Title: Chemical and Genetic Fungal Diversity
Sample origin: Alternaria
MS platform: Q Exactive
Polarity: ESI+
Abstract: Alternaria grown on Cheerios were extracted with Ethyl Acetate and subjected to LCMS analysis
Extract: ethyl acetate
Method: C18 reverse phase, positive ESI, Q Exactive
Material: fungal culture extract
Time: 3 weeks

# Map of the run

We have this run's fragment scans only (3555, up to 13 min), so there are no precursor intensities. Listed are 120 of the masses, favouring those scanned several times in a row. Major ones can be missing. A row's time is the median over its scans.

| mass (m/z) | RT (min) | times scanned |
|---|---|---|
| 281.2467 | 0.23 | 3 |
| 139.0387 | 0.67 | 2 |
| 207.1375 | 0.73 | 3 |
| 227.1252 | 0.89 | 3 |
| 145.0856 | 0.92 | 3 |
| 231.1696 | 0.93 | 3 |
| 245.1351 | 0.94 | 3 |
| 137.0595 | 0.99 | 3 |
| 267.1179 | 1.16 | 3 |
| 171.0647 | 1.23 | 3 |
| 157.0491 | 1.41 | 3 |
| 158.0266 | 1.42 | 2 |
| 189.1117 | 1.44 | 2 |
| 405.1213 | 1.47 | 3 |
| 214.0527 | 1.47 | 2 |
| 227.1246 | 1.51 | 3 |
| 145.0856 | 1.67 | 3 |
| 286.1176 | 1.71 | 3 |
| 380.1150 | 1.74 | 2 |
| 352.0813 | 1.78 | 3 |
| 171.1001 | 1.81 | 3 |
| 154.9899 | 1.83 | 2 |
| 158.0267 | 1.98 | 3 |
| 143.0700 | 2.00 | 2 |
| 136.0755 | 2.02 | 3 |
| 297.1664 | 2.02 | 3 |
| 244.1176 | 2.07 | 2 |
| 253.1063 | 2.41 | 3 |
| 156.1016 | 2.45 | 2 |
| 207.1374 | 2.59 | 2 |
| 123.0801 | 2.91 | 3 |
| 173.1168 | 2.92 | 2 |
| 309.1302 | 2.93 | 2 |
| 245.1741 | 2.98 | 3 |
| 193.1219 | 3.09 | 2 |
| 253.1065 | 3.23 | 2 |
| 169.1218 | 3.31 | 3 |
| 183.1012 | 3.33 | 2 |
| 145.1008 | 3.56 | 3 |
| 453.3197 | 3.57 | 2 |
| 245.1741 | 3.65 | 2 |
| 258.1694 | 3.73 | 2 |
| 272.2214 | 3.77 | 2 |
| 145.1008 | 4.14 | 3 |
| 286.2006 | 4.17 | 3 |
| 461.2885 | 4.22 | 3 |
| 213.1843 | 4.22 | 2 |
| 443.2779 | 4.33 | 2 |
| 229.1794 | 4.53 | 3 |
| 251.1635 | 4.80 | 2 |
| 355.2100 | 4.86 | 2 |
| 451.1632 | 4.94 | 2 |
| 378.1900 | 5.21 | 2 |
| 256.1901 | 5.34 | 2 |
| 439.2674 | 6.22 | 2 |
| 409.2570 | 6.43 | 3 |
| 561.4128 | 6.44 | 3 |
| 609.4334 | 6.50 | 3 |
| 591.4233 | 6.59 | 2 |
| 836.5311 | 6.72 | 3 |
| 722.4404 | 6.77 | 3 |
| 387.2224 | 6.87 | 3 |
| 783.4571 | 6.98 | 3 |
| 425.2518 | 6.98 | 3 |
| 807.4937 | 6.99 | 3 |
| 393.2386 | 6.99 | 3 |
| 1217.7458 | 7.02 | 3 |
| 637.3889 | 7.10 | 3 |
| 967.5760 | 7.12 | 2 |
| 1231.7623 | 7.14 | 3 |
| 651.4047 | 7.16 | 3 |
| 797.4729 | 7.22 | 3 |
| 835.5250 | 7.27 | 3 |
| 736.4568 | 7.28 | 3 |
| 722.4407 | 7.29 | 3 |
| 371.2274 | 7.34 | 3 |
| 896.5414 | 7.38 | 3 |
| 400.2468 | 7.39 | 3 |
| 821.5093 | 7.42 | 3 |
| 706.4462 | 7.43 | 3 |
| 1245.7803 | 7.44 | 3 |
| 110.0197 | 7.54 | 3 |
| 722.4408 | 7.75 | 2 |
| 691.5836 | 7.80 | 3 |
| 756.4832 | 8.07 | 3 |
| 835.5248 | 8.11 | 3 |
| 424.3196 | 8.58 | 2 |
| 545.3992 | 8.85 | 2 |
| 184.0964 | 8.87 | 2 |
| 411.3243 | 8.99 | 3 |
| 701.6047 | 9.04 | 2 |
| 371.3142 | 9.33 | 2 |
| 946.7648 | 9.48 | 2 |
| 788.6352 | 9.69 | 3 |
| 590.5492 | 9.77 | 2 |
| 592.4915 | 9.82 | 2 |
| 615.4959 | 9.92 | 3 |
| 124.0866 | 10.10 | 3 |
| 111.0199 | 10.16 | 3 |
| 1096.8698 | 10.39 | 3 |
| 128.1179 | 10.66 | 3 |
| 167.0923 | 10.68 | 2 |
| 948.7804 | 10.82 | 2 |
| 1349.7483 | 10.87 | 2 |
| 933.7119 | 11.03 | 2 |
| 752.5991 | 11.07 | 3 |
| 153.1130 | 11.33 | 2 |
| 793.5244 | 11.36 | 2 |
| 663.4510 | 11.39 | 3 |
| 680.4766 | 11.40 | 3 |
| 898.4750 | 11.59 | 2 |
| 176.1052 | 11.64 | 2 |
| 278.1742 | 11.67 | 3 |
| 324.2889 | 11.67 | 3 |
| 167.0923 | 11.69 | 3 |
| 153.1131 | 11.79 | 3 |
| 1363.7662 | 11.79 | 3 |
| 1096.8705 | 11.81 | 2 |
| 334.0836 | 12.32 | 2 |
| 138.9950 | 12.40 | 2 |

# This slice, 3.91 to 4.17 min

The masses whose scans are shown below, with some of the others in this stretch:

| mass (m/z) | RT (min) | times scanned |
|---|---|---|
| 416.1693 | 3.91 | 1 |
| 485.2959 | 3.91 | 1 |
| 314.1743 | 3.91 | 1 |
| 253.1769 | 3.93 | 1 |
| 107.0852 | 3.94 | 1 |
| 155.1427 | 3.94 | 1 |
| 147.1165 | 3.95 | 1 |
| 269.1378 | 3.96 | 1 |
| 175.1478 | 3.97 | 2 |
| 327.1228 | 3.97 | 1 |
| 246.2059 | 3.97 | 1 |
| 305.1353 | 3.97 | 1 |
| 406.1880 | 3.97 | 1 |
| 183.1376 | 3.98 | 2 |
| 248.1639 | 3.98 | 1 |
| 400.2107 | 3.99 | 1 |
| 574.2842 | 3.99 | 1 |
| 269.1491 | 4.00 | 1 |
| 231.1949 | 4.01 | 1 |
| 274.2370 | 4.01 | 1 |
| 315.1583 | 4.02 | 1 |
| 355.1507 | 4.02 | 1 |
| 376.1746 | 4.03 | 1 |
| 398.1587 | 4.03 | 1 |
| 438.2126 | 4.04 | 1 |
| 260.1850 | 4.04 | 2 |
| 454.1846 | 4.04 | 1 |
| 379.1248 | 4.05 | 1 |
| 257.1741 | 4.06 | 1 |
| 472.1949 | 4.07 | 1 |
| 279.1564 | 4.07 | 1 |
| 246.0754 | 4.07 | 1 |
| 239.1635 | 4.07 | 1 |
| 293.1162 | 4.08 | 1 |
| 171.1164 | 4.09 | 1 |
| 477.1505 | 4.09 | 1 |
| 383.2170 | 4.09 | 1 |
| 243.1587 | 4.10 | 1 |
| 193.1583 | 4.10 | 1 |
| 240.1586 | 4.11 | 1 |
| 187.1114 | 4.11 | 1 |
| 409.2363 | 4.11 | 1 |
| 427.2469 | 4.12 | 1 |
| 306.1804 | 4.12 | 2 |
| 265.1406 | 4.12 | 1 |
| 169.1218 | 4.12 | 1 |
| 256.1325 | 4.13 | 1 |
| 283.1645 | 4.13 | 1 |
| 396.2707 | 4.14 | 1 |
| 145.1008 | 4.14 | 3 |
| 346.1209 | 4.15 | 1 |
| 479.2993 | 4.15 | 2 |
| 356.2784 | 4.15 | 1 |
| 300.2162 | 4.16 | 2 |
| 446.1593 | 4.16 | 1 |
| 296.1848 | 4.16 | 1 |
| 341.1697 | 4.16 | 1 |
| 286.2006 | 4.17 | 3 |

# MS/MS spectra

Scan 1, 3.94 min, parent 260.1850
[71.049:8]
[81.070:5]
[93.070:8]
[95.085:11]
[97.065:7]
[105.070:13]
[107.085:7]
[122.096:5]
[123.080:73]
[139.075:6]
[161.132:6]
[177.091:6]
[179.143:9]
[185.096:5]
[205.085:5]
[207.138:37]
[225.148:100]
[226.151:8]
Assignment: Ion C13H26NO4+, likely [M+NH4]+ of C13H22O4; structure open.
Peaks:
- m/z 225.148 C13H21O3+ (H2O + NH3 lost)
- m/z 207.138 C13H19O2+ (2 H2O + NH3 lost)
- m/z 179.143 C12H19O+
- m/z 161.132 C12H17+
- m/z 139.075 C8H11O2+
- m/z 123.080 C8H11O+
- m/z 107.085 C8H11+
- m/z 105.070 C8H9+
- m/z 97.065 C6H9O+
- m/z 95.085 C7H11+
- m/z 93.070 C7H9+
- m/z 81.070 C6H9+
- m/z 71.049 C4H7O+
Candidates for C13H22O4 [M+NH4]+, with the chance of each:
- CC1(C)OC2(C)CCC1(O)OC21CCCCO1, p=0.07
- CC1OC2(C)CC3OCCCC3OC2CC1O, p=0.07
- other, p=0.86

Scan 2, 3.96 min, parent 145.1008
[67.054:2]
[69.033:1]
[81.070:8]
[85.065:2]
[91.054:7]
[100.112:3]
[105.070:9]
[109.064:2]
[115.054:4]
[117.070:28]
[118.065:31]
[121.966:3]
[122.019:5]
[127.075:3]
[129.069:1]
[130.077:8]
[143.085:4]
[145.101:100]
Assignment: The ion is C11H13+.
Peaks:
- m/z 145.101 C11H13+ (precursor)
- m/z 130.077 C10H10+•
- m/z 117.070 C9H9+ (C2H4 lost)
- m/z 115.054 C9H7+ (C2H6 lost)
- m/z 105.070 C8H9+ (C3H4 lost)
- m/z 91.054 C7H7+ (C4H6 lost)
- m/z 81.070 C6H9+ (C5H4 lost)
- m/z 67.054 C5H7+ (C6H6 lost)

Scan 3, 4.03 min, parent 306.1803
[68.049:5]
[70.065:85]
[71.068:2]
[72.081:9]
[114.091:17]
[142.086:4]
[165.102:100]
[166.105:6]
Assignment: Tentative composition C16H24N3O3+.
Peaks:
- m/z 165.102 C9H13N2O+
- m/z 114.091 C6H12NO+
- m/z 72.081 C4H10N+
- m/z 70.065 C4H8N+
- m/z 68.049 C4H6N+

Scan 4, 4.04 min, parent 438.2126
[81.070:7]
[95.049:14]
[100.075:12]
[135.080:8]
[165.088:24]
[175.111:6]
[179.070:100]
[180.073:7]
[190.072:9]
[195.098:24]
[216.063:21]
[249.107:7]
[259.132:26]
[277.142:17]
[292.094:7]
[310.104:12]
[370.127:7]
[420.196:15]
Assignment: Tentative composition C23H28N5O4+.
Peaks:
- m/z 310.104 C16H14N4O3+•
- m/z 277.142 C16H21O4+
- m/z 259.132 C16H19O3+
- m/z 216.063 C10H8N4O2+•
- m/z 190.072 C8H8N5O+
- m/z 179.070 C10H11O3+
- m/z 175.111 C12H15O+
- m/z 135.080 C9H11O+
- m/z 100.075 C5H10NO+
- m/z 95.049 C6H7O+
- m/z 81.070 C6H9+

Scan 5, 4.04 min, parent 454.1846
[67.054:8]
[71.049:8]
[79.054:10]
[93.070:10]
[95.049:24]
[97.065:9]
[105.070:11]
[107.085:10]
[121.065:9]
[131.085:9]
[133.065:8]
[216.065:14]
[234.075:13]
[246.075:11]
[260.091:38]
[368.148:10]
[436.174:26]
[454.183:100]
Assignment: Tentative composition C25H28NO7+.
Peaks:
- m/z 454.183 C25H28NO7+ (precursor)
- m/z 436.174 C25H26NO6+ (H2O lost)
- m/z 368.148 C21H22NO5+ (C4H6O2 lost)
- m/z 260.091 C14H14NO4+
- m/z 246.075 C13H12NO4+
- m/z 234.075 C12H12NO4+
- m/z 216.065 C12H10NO3+
- m/z 133.065 C9H9O+
- m/z 131.085 C10H11+
- m/z 121.065 C8H9O+
- m/z 107.085 C8H11+
- m/z 105.070 C8H9+
- m/z 97.065 C6H9O+
- m/z 95.049 C6H7O+
- m/z 93.070 C7H9+
- m/z 79.054 C6H7+
- m/z 71.049 C4H7O+
- m/z 67.054 C5H7+

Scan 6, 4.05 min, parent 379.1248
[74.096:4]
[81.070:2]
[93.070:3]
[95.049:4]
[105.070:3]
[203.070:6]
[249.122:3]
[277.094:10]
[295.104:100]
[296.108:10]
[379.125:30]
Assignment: Formula candidates: C19H18F3N2O3+ 0.43. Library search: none.

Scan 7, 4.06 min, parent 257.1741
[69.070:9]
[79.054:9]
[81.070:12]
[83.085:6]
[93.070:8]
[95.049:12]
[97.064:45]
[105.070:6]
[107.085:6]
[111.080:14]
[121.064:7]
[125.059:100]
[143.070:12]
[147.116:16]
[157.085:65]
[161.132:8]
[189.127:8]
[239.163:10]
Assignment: The ion is C14H25O4+.
Peaks:
- m/z 239.163 C14H23O3+ (H2O lost)
- m/z 189.127 C13H17O+
- m/z 161.132 C12H17+
- m/z 157.085 C8H13O3+
- m/z 147.116 C11H15+
- m/z 143.070 C7H11O3+
- m/z 125.059 C7H9O2+
- m/z 121.064 C8H9O+
- m/z 111.080 C7H11O+
- m/z 107.085 C8H11+
- m/z 105.070 C8H9+
- m/z 97.064 C6H9O+
- m/z 95.049 C6H7O+
- m/z 93.070 C7H9+
- m/z 83.085 C6H11+
- m/z 81.070 C6H9+
- m/z 79.054 C6H7+
- m/z 69.070 C5H9+

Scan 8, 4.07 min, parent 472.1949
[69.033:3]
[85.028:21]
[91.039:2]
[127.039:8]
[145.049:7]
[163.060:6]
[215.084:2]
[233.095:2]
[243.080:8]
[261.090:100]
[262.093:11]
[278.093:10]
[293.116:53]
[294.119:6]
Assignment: Ion C25H30NO8+, likely [M+NH4]+ of C25H26O8; structure open. Likely class: Benzene and substituted derivatives.
Peaks:
- m/z 293.116 C19H17O3+
- m/z 278.093 C18H14O3+•
- m/z 261.090 C18H13O2+
- m/z 243.080 C18H11O+
- m/z 163.060 C6H11O5+
- m/z 145.049 C6H9O4+
- m/z 127.039 C6H7O3+
- m/z 85.028 C4H5O2+
Candidates for C25H26O8 [M+NH4]+, with the chance of each:
- Methyl-terfestatin A, COc1c(OC2OC(CO)C(O)C(O)C2O)c(-c2ccccc2)cc(O)c1-c1ccccc1, p=0.10
- COc1c(-c2ccccc2)cc(OC2OC(CO)C(O)C(O)C2O)c(-c2ccccc2)c1O (in silico), p=0.03
- other, p=0.87

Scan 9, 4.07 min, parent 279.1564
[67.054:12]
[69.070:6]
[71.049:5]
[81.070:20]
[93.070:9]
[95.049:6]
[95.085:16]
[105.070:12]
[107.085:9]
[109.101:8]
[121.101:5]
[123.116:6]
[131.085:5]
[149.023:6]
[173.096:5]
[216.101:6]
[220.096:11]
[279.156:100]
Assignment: Tentative composition C14H24NaO4+.
Peaks:
- m/z 279.156 C14H24NaO4+ (precursor)
- m/z 173.096 C12H13O+
- m/z 131.085 C10H11+
- m/z 123.116 C9H15+
- m/z 109.101 C8H13+
- m/z 107.085 C8H11+
- m/z 105.070 C8H9+
- m/z 95.085 C7H11+
- m/z 95.049 C6H7O+
- m/z 93.070 C7H9+
- m/z 81.070 C6H9+
- m/z 71.049 C4H7O+
- m/z 69.070 C5H9+
- m/z 67.054 C5H7+

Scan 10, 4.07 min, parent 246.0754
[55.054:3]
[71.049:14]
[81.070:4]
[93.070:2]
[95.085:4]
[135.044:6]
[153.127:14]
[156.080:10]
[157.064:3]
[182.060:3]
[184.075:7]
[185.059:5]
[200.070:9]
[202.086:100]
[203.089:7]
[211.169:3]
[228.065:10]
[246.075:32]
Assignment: The ion is C13H12NO4+.
Peaks:
- m/z 246.075 C13H12NO4+ (precursor)
- m/z 228.065 C13H10NO3+ (H2O lost)
- m/z 202.086 C12H12NO2+ (CO2 lost)
- m/z 200.070 C12H10NO2+ (CH2O2 lost)
- m/z 185.059 C12H9O2+ (CH3NO2 lost)
- m/z 184.075 C12H10NO+ (CH2O3 lost)
- m/z 156.080 C11H10N+ (C2H2O4 lost)
- m/z 135.044 C8H7O2+
- m/z 71.049 C4H7O+

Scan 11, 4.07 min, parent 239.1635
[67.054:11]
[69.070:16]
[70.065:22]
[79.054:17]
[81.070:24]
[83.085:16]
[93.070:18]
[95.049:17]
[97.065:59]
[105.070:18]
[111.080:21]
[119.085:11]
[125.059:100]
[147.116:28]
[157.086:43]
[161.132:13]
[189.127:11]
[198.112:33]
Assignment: Small ions: 161.132 C12H17+, 157.086 C8H13O3+, 147.116 C11H15+, 125.059 C7H9O2+, 119.085 C9H11+, 111.080 C7H11O+, 105.070 C8H9+, 97.065 C6H9O+, 95.049 C6H7O+, 93.070 C7H9+, 83.085 C6H11+, 81.070 C6H9+, 79.054 C6H7+, 69.070 C5H9+, 67.054 C5H7+. No confident formula. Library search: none.

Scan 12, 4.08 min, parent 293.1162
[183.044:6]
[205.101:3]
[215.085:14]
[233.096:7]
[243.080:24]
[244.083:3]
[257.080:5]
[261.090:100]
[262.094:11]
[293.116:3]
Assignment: The ion is C19H17O3+.
Peaks:
- m/z 293.116 C19H17O3+ (precursor)
- m/z 261.090 C18H13O2+ (CH4O lost)
- m/z 243.080 C18H11O+
- m/z 233.096 C17H13O+ (C2H4O2 lost)
- m/z 215.085 C17H11+ (C2H6O3 lost)
- m/z 183.044 C12H7O2+

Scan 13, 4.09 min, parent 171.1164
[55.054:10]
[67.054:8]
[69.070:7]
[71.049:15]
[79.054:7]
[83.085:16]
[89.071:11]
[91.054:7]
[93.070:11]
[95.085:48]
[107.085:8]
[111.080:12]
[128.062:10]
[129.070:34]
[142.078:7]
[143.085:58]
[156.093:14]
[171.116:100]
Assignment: Tentative composition C13H15+.
Peaks:
- m/z 171.116 C13H15+ (precursor)
- m/z 156.093 C12H12+•
- m/z 143.085 C11H11+ (C2H4 lost)
- m/z 142.078 C11H10+•
- m/z 129.070 C10H9+ (C3H6 lost)
- m/z 128.062 C10H8+•
- m/z 107.085 C8H11+ (C5H4 lost)
- m/z 95.085 C7H11+ (C6H4 lost)
- m/z 93.070 C7H9+ (C6H6 lost)
- m/z 91.054 C7H7+ (C6H8 lost)
- m/z 83.085 C6H11+ (C7H4 lost)
- m/z 79.054 C6H7+ (C7H8 lost)
- m/z 69.070 C5H9+
- m/z 67.054 C5H7+
- m/z 55.054 C4H7+

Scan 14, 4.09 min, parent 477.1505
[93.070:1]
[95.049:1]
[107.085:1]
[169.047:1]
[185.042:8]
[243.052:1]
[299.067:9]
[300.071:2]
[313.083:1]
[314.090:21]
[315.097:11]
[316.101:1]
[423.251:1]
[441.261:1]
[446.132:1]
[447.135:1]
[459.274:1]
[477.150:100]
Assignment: Appears at about the same time as scan 8, and the two masses fit one molecule, C25H26O8, as [M+NH4]+ there and [M+Na]+ here. The ion is then C25H26NaO8+.
Peaks:
- m/z 477.150 C25H26NaO8+ (precursor)
- m/z 315.097 C19H16NaO3+
- m/z 314.090 C19H15NaO3+•
- m/z 299.067 C18H12NaO3+
- m/z 185.042 C6H10NaO5+
- m/z 169.047 C6H10NaO4+
Candidates for C25H26O8 [M+Na]+, with the chance of each:
- Methyl-terfestatin A, COc1c(OC2OC(CO)C(O)C(O)C2O)c(-c2ccccc2)cc(O)c1-c1ccccc1, p=0.24
- COc1cc(-c2ccccc2)c(OC2OC(CO)C(O)C(O)C2O)c(O)c1-c1ccccc1, p=0.04
- other, p=0.72

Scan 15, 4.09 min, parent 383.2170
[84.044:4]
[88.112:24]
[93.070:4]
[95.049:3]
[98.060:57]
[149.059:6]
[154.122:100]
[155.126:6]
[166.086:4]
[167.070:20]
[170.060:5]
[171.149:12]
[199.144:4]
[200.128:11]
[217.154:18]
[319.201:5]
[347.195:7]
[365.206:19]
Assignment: Ion C19H31N2O6+, likely [M+H]+ of C19H30N2O6; structure open.
Peaks:
- m/z 365.206 C19H29N2O5+ (H2O lost)
- m/z 347.195 C19H27N2O4+ (2 H2O lost)
- m/z 319.201 C18H27N2O3+ (CH2O2 + H2O lost)
- m/z 217.154 C10H21N2O3+
- m/z 200.128 C10H18NO3+
- m/z 199.144 C10H19N2O2+
- m/z 171.149 C9H19N2O+
- m/z 170.060 C11H8NO+
- m/z 167.070 C9H11O3+
- m/z 166.086 C9H12NO2+
- m/z 154.122 C9H16NO+
- m/z 149.059 C9H9O2+
- m/z 98.060 C5H8NO+
- m/z 93.070 C7H9+
- m/z 88.112 C5H14N+
- m/z 84.044 C4H6NO+

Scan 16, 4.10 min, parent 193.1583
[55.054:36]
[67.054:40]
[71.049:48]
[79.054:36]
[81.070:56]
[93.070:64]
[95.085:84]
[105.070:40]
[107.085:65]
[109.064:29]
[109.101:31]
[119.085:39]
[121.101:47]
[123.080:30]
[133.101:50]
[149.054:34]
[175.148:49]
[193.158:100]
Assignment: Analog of b-Caryophyllene oxide (C=C1CCC2OC2(C)CCC2C1CC2(C)C); mass difference -28.0313, -C2H4. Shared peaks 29, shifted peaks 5. Likely C13H20O, observed as [M+H]+. The link is tentative.
Peaks:
- m/z 193.158 C13H21O+ (precursor)
- m/z 175.148 C13H19+ (H2O lost)
- m/z 133.101 C10H13+ (C3H8O lost)
- m/z 123.080 C8H11O+ (C5H10 lost)
- m/z 119.085 C9H11+ (C4H10O lost)
- m/z 109.101 C8H13+ (C5H8O lost)
- m/z 109.064 C7H9O+ (C6H12 lost)
- m/z 107.085 C8H11+ (C5H10O lost)
- m/z 105.070 C8H9+ (C5H12O lost)
- m/z 95.085 C7H11+ (C6H10O lost)
- m/z 93.070 C7H9+
- m/z 81.070 C6H9+
- m/z 79.054 C6H7+
- m/z 71.049 C4H7O+
- m/z 67.054 C5H7+
- m/z 55.054 C4H7+

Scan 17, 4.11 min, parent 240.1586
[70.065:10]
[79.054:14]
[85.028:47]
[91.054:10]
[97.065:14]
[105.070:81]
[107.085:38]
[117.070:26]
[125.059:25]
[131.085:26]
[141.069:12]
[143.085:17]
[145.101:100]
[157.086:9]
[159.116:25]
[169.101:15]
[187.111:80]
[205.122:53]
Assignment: Ion C13H22NO3+, likely [M+NH4]+ of C13H18O3; structure open.
Peaks:
- m/z 205.122 C13H17O2+ (H2O + NH3 lost)
- m/z 187.111 C13H15O+ (2 H2O + NH3 lost)
- m/z 169.101 C13H13+
- m/z 159.116 C12H15+
- m/z 157.086 C8H13O3+ (C5H9N lost)
- m/z 145.101 C11H13+
- m/z 143.085 C11H11+
- m/z 141.069 C11H9+
- m/z 131.085 C10H11+
- m/z 125.059 C7H9O2+
- m/z 117.070 C9H9+
- m/z 107.085 C8H11+
- m/z 105.070 C8H9+
- m/z 97.065 C6H9O+
- m/z 91.054 C7H7+
- m/z 85.028 C4H5O2+
- m/z 79.054 C6H7+

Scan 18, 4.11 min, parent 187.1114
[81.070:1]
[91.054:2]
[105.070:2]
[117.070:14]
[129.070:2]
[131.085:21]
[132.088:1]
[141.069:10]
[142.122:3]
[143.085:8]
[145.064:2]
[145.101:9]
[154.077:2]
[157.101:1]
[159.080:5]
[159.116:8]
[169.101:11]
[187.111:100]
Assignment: Appears at about the same time as scan 17, and together they fit one molecule, C13H18O3, as [M+NH4]+ there and [M+H-2H2O]+ here. The ion is then C13H15O+.
Peaks:
- m/z 187.111 C13H15O+ (precursor)
- m/z 169.101 C13H13+ (H2O lost)
- m/z 159.116 C12H15+ (CO lost)
- m/z 159.080 C11H11O+ (C2H4 lost)
- m/z 157.101 C12H13+ (CH2O lost)
- m/z 145.101 C11H13+ (C2H2O lost)
- m/z 145.064 C10H9O+ (C3H6 lost)
- m/z 143.085 C11H11+ (C2H4O lost)
- m/z 141.069 C11H9+ (C2H6O lost)
- m/z 131.085 C10H11+ (C3H4O lost)
- m/z 129.070 C10H9+ (C3H6O lost)
- m/z 117.070 C9H9+ (C4H6O lost)
- m/z 105.070 C8H9+ (C5H6O lost)
- m/z 91.054 C7H7+ (C6H8O lost)
- m/z 81.070 C6H9+

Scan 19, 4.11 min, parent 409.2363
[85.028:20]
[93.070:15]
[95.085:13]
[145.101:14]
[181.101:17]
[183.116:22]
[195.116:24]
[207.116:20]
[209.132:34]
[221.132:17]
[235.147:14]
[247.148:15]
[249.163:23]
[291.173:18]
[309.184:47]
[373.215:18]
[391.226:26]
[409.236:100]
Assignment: The ion is C26H33O4+.
Peaks:
- m/z 409.236 C26H33O4+ (precursor)
- m/z 391.226 C26H31O3+ (H2O lost)
- m/z 373.215 C26H29O2+ (2 H2O lost)
- m/z 309.184 C21H25O2+
- m/z 291.173 C21H23O+
- m/z 249.163 C19H21+
- m/z 247.148 C19H19+
- m/z 235.147 C18H19+
- m/z 221.132 C17H17+
- m/z 209.132 C16H17+
- m/z 207.116 C16H15+
- m/z 195.116 C15H15+
- m/z 183.116 C14H15+
- m/z 181.101 C14H13+
- m/z 145.101 C11H13+
- m/z 95.085 C7H11+
- m/z 93.070 C7H9+
- m/z 85.028 C4H5O2+

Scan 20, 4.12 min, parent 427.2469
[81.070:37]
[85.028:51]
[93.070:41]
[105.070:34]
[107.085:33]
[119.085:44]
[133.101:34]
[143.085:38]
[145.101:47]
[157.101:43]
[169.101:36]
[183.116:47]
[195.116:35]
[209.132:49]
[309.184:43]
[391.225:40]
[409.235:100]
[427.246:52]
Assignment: The ion is C26H35O5+.
Peaks:
- m/z 427.246 C26H35O5+ (precursor)
- m/z 409.235 C26H33O4+ (H2O lost)
- m/z 391.225 C26H31O3+ (2 H2O lost)
- m/z 309.184 C21H25O2+
- m/z 209.132 C16H17+
- m/z 195.116 C15H15+
- m/z 183.116 C14H15+
- m/z 169.101 C13H13+
- m/z 157.101 C12H13+
- m/z 145.101 C11H13+
- m/z 143.085 C11H11+
- m/z 133.101 C10H13+
- m/z 119.085 C9H11+
- m/z 107.085 C8H11+
- m/z 105.070 C8H9+
- m/z 93.070 C7H9+
- m/z 85.028 C4H5O2+
- m/z 81.070 C6H9+

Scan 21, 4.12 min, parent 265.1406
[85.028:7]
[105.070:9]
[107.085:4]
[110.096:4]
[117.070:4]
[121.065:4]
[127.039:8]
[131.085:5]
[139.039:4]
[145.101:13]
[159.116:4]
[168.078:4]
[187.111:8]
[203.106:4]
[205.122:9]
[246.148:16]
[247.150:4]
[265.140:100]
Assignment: Elutes with scan 1, and together they fit one molecule, C13H22O4, as [M+NH4]+ there and [M+Na]+ here. That would make the ion C13H22NaO4+.
Peaks:
- m/z 265.140 C13H22NaO4+ (precursor)
- m/z 205.122 C13H17O2+
- m/z 187.111 C13H15O+
- m/z 168.078 C9H12O3+•
- m/z 159.116 C12H15+
- m/z 145.101 C11H13+
- m/z 139.039 C7H7O3+
- m/z 131.085 C10H11+
- m/z 127.039 C6H7O3+
- m/z 121.065 C8H9O+
- m/z 117.070 C9H9+
- m/z 107.085 C8H11+
- m/z 105.070 C8H9+
- m/z 85.028 C4H5O2+

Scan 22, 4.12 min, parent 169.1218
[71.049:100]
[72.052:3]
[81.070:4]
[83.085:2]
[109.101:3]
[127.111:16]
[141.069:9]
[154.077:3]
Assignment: Ion C10H17O2+, likely [M+H]+ of C10H16O2; structure open.
Peaks:
- m/z 127.111 C8H15O+ (C2H2O lost)
- m/z 81.070 C6H9+ (C4H8O2 lost)
- m/z 71.049 C4H7O+ (C6H10O lost)

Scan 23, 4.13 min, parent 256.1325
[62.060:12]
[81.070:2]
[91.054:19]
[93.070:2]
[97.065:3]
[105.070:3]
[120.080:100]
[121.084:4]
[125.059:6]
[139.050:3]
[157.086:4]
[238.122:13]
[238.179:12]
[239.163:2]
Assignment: Ion C16H18NO2+, likely [M+H]+ of C16H17NO2; structure open. Likely class: Benzene and substituted derivatives.
Peaks:
- m/z 238.122 C16H16NO+ (H2O lost)
- m/z 125.059 C7H9O2+
- m/z 120.080 C8H10N+
- m/z 91.054 C7H7+
- m/z 62.060 C2H8NO+

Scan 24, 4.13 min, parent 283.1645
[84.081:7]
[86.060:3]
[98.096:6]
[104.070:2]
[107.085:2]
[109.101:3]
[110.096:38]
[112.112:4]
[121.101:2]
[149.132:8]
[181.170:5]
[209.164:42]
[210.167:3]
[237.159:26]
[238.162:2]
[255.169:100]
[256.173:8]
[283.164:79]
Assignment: Ion C14H23N2O4+, likely [M+H]+ of C14H22N2O4; structure open.
Peaks:
- m/z 283.164 C14H23N2O4+ (precursor)
- m/z 255.169 C13H23N2O3+ (CO lost)
- m/z 237.159 C13H21N2O2+ (CH2O2 lost)
- m/z 209.164 C12H21N2O+ (C2H2O3 lost)
- m/z 181.170 C11H21N2+
- m/z 149.132 C11H17+
- m/z 112.112 C7H14N+
- m/z 110.096 C7H12N+
- m/z 98.096 C6H12N+
- m/z 84.081 C5H10N+

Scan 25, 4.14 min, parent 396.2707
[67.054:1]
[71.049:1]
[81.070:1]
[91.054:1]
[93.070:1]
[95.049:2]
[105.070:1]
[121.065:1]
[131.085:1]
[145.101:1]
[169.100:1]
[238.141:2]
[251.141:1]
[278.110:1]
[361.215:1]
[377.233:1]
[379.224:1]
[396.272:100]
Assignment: Tentative composition C22H38NO5+.
Peaks:
- m/z 396.272 C22H38NO5+ (precursor)
- m/z 169.100 C13H13+
- m/z 145.101 C11H13+
- m/z 131.085 C10H11+
- m/z 121.065 C8H9O+
- m/z 105.070 C8H9+
- m/z 95.049 C6H7O+
- m/z 93.070 C7H9+
- m/z 91.054 C7H7+
- m/z 81.070 C6H9+
- m/z 71.049 C4H7O+
- m/z 67.054 C5H7+

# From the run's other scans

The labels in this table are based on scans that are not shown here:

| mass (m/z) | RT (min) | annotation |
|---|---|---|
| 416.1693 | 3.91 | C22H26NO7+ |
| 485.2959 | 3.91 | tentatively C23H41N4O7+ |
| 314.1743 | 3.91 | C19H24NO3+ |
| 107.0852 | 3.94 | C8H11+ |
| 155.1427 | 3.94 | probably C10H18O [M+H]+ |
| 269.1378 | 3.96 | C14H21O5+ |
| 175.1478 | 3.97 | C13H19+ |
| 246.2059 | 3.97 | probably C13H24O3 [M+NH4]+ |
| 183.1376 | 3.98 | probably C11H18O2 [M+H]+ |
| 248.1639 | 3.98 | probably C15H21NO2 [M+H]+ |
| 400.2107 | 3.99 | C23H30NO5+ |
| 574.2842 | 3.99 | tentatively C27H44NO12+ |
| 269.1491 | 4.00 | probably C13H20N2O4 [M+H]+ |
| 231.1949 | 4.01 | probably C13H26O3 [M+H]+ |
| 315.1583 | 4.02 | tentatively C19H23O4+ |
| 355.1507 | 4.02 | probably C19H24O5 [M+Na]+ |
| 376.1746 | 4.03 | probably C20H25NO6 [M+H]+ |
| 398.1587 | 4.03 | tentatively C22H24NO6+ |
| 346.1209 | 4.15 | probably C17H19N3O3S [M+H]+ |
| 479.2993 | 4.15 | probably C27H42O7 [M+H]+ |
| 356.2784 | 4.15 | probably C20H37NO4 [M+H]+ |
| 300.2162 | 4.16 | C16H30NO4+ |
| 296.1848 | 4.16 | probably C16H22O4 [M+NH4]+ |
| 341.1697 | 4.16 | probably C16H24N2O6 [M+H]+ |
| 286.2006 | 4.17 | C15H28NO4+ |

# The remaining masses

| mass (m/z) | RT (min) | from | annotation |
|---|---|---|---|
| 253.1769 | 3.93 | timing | probably [M+Na]+ of the molecule that gives 231.1949 (C13H26O3) |
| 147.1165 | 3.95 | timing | probably [M+H-2H2O]+ of the molecule that gives 183.1376 (C11H18O2) |
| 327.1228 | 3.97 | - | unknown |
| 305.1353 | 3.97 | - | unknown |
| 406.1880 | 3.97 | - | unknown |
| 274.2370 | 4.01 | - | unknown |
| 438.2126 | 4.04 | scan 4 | tentatively C23H28N5O4+ |
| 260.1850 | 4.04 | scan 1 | probably C13H22O4 [M+NH4]+ |
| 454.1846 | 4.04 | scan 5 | tentatively C25H28NO7+ |
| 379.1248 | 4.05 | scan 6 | unknown |
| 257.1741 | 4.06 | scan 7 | C14H25O4+ |
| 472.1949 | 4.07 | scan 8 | probably C25H26O8 [M+NH4]+ |
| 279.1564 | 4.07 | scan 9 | tentatively C14H24NaO4+ |
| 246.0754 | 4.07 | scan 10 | C13H12NO4+ |
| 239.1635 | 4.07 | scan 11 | unknown |
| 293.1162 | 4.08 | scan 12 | C19H17O3+ |
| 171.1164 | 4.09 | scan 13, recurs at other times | tentatively C13H15+ (perhaps background, or a peak's tail) |
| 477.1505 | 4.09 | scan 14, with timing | probably [M+Na]+ of the molecule that gives 472.1949 (C25H26O8) |
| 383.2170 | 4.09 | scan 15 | probably C19H30N2O6 [M+H]+ |
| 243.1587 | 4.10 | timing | probably [M+H]+ of the molecule that gives 260.1850 (C13H22O4) |
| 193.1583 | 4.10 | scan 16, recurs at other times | probably C13H20O [M+H]+ (perhaps background, or a peak's tail) |
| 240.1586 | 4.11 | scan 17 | probably C13H18O3 [M+NH4]+ |
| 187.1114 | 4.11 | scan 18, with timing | probably [M+H-2H2O]+ of the molecule that gives 240.1586 (C13H18O3) |
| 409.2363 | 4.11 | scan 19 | C26H33O4+ |
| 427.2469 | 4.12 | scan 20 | C26H35O5+ |
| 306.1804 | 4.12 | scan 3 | tentatively C16H24N3O3+ |
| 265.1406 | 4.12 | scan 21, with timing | probably [M+Na]+ of the molecule that gives 260.1850 (C13H22O4) |
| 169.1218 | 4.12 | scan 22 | probably C10H16O2 [M+H]+ |
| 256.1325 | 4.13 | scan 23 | probably C16H17NO2 [M+H]+ |
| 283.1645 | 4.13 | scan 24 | probably C14H22N2O4 [M+H]+ |
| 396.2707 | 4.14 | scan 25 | tentatively C22H38NO5+ |
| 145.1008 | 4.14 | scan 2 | C11H13+ |
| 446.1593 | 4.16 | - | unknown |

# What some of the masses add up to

- At 3.98 min, 2 masses probably come from one molecule, C11H18O2: 183.1376 [M+H]+ and 147.1165 [M+H-2H2O]+.
- At 4.01 min, 2 masses probably come from one molecule, C13H26O3: 231.1949 [M+H]+ and 253.1769 [M+Na]+.
- At 4.04 min, 3 masses probably come from one molecule, C13H22O4: 260.1850 [M+NH4]+, 243.1587 [M+H]+ and 265.1406 [M+Na]+.
- At 4.07 min, 2 masses probably come from one molecule, C25H26O8: 472.1949 [M+NH4]+ and 477.1505 [M+Na]+.
- At 4.11 min, 2 masses probably come from one molecule, C13H18O3: 240.1586 [M+NH4]+ and 187.1114 [M+H-2H2O]+.